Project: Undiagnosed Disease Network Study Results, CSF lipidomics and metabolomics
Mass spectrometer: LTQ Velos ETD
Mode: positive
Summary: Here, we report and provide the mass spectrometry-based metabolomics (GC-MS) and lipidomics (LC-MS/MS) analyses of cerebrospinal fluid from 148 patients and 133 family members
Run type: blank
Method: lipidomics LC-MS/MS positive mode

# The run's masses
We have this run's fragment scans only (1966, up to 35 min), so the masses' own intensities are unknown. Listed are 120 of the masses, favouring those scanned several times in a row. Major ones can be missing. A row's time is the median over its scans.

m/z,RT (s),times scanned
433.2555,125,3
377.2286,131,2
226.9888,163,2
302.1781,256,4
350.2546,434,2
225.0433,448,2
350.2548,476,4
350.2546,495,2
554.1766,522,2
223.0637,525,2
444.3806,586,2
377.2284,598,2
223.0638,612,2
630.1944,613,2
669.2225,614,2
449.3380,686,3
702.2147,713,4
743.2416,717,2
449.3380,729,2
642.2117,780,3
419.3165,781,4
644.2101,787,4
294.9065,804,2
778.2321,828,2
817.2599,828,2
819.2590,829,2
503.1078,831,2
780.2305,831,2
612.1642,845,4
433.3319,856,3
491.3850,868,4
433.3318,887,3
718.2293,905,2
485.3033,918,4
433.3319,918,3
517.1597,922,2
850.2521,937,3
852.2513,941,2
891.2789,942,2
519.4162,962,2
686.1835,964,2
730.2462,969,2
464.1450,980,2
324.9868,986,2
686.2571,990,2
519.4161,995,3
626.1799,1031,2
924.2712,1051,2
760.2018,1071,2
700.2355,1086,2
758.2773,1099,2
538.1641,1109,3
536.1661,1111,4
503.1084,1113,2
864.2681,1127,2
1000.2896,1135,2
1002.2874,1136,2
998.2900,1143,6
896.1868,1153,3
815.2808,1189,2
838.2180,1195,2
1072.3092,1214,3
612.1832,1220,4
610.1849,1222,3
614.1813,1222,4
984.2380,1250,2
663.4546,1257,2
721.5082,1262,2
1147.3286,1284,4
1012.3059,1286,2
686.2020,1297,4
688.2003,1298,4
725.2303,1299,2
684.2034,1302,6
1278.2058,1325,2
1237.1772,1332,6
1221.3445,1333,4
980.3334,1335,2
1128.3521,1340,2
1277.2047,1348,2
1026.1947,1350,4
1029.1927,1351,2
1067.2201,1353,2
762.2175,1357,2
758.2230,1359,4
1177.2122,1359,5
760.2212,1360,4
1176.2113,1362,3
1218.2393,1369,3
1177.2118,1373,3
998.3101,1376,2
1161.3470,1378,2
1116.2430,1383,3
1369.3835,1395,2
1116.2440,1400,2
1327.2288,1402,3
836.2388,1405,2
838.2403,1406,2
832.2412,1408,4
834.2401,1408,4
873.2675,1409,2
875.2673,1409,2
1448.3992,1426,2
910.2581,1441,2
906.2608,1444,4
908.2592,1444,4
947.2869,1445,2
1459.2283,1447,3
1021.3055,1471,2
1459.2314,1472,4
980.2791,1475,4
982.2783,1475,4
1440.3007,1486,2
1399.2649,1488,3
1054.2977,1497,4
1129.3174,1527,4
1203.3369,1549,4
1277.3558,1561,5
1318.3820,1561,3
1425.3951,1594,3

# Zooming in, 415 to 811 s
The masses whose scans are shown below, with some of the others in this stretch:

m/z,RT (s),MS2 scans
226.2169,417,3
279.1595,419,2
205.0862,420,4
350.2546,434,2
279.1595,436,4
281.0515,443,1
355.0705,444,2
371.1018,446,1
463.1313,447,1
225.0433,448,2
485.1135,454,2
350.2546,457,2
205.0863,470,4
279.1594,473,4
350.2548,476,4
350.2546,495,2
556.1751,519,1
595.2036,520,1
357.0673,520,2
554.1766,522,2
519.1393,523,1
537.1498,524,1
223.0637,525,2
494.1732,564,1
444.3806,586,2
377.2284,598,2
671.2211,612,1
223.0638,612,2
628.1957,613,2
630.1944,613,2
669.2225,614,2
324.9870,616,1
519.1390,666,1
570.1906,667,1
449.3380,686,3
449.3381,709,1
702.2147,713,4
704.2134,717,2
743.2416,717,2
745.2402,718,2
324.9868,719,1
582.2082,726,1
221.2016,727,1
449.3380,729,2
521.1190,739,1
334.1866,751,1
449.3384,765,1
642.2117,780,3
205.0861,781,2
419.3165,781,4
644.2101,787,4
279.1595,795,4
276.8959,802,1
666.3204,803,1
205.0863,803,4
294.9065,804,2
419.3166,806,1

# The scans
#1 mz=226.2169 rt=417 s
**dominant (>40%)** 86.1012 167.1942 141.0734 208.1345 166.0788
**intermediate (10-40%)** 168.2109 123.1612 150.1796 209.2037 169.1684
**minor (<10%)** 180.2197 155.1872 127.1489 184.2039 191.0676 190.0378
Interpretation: By mass alone: 127.1489 C9H19+. No formula scored well. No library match.

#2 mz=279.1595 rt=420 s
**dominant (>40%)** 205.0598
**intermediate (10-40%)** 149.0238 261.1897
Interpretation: Ion formula C16H23O4+; adduct and structure open. A better scan would help confirm this. Some main peaks are unassigned, so the spectrum may be mixed.

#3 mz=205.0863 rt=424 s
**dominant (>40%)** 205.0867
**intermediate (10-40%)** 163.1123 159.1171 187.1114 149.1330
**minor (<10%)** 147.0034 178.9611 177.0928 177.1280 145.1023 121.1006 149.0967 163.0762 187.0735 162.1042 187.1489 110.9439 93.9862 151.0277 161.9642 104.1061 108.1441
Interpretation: Ion formula probably C12H13O3+. A better scan would help confirm this.

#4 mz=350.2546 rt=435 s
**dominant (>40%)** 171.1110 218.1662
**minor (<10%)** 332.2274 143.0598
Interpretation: No formula scored well. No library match.

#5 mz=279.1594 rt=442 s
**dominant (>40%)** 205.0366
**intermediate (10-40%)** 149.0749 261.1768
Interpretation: Ion formula probably C16H23O4+. A better scan would help confirm this. Some main peaks are unassigned, so the spectrum may be mixed.

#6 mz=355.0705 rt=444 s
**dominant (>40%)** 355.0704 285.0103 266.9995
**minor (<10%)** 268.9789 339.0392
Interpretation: Reads as siloxane background ion.

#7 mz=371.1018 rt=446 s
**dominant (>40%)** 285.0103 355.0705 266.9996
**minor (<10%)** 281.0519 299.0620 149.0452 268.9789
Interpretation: Reads as siloxane background ion. A better scan would help confirm this.

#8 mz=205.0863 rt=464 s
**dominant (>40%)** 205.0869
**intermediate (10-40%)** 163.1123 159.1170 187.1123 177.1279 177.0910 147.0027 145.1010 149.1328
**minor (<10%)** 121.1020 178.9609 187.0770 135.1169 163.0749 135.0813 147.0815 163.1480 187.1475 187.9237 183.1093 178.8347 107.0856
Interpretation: Ion formula probably C12H13O3+. A better scan would help confirm this.

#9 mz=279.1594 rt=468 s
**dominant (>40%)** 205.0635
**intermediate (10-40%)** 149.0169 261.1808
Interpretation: Ion formula C16H23O4+; adduct and structure open. A better scan would help confirm this. Some main peaks are unassigned, so the spectrum may be mixed.

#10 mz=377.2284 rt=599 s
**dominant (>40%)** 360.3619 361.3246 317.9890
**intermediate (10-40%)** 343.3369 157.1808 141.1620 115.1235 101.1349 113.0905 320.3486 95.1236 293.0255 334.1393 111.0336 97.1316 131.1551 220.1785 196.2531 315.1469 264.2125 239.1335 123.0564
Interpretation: By mass alone: 131.1551 C7H19N2+, 115.1235 C6H15N2+. No formula scored well. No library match.

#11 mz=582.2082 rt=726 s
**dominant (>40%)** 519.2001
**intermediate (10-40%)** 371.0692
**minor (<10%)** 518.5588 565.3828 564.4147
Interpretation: Reads as siloxane background ion. A better scan would help confirm this.

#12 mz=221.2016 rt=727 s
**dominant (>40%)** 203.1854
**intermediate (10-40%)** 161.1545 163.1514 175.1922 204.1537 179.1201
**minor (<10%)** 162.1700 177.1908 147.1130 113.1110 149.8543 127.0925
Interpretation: By mass alone: 161.1545 C9H21O2+. No formula scored well. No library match.

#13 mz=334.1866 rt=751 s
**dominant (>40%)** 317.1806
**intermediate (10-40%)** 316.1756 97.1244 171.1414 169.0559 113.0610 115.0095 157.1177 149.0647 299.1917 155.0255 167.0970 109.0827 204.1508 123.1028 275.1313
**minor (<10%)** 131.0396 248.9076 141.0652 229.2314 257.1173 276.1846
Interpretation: Precursor loses H2O to 316.1756. By mass alone: 113.0610 C6H9O2+. No formula scored well. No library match.

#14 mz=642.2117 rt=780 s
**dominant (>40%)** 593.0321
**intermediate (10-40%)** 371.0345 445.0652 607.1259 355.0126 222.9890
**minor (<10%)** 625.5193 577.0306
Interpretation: Reads as siloxane background ion. A better scan would help confirm this.

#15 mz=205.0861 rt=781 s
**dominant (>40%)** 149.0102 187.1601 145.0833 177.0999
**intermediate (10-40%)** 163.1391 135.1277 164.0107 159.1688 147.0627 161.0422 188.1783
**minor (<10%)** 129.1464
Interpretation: Ion formula probably C12H13O3+. A better scan would help confirm this. Some main peaks are unassigned, so the spectrum may be mixed.

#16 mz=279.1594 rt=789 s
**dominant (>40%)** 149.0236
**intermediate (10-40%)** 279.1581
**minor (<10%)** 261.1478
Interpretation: C16H23O4+; most likely C16H22O4 as [M+H]+. No structure assigned. Likely class: Benzene and substituted derivatives.
Assigned peaks: m/z 279.1581 C16H23O4+ (precursor); m/z 261.1478 C16H21O3+ (loss of H2O); m/z 149.0236 C8H5O3+

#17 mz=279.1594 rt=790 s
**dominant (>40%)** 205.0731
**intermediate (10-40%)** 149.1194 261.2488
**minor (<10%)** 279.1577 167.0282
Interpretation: Ion formula probably C16H23O4+. A better scan would help confirm this. Some main peaks are unassigned, so the spectrum may be mixed.

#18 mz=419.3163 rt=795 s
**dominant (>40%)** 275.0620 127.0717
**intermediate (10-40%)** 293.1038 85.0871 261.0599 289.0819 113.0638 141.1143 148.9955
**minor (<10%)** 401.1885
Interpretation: Ion formula C26H43O4+; adduct and structure open. A better scan would help confirm this. Some main peaks are unassigned, so the spectrum may be mixed.

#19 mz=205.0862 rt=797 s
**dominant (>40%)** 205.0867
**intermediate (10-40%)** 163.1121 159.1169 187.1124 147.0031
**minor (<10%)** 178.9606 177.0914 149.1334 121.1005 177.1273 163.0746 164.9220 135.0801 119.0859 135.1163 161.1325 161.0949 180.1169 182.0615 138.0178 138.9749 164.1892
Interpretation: Ion formula probably C12H13O3+. A better scan would help confirm this.

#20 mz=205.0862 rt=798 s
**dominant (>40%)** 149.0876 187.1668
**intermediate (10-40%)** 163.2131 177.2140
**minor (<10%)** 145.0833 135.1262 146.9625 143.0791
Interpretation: Ion formula probably C12H13O3+. A better scan would help confirm this. Some main peaks are unassigned, so the spectrum may be mixed.

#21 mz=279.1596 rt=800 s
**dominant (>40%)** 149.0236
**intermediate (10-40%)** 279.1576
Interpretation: C16H23O4+; most likely C16H22O4 as [M+H]+. No structure assigned. Likely class: Benzene and substituted derivatives.
Assigned peaks: m/z 279.1576 C16H23O4+ (precursor); m/z 149.0236 C8H5O3+

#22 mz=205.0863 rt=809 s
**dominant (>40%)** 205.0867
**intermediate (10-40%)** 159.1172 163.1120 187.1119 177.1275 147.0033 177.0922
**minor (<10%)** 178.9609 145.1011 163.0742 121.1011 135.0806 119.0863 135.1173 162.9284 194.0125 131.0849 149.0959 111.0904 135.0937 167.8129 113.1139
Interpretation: Ion formula probably C12H13O3+. A better scan would help confirm this.

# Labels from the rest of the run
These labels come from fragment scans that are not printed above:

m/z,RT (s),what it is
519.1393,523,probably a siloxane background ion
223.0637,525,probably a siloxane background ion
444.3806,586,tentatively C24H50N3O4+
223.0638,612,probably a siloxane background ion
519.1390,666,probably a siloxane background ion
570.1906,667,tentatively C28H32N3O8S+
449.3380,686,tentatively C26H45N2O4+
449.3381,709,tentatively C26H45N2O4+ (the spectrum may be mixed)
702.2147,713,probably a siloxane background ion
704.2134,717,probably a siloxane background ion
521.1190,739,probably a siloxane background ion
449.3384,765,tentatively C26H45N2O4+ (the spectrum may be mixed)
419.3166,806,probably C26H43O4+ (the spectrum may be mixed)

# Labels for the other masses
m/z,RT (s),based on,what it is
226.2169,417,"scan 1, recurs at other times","unknown (perhaps background, or a peak's tail)"
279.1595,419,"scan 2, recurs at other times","probably C16H23O4+ (the spectrum may be mixed) (perhaps background, or a peak's tail)"
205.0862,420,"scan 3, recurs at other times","tentatively C12H13O3+ (perhaps background, or a peak's tail)"
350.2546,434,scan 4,unknown
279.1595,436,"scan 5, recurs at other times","tentatively C16H23O4+ (the spectrum may be mixed) (perhaps background, or a peak's tail)"
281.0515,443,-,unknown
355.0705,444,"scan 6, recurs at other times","probably a siloxane background ion (perhaps background, or a peak's tail)"
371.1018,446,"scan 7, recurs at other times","probably a siloxane background ion (perhaps background, or a peak's tail)"
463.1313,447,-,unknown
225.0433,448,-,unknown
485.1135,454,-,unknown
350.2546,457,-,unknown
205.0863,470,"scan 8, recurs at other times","tentatively C12H13O3+ (perhaps background, or a peak's tail)"
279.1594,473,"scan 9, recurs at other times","probably C16H23O4+ (the spectrum may be mixed) (perhaps background, or a peak's tail)"
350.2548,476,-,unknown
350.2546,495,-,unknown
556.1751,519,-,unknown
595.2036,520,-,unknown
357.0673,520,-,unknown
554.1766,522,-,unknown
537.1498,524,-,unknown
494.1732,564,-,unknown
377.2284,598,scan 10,unknown
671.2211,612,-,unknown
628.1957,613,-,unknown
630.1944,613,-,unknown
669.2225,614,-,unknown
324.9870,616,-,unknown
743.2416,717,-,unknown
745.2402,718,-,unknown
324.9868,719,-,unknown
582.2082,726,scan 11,probably a siloxane background ion
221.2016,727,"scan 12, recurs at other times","unknown (perhaps background, or a peak's tail)"
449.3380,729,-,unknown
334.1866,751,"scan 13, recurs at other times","unknown (perhaps background, or a peak's tail)"
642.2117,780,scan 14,probably a siloxane background ion
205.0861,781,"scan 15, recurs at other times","tentatively C12H13O3+ (the spectrum may be mixed) (perhaps background, or a peak's tail)"
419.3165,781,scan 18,probably C26H43O4+ (the spectrum may be mixed)
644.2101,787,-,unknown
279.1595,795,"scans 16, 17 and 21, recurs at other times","probably C16H22O4 [M+H]+ (perhaps background, or a peak's tail)"
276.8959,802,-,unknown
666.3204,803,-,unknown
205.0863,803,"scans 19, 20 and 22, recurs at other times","tentatively C12H13O3+ (perhaps background, or a peak's tail)"
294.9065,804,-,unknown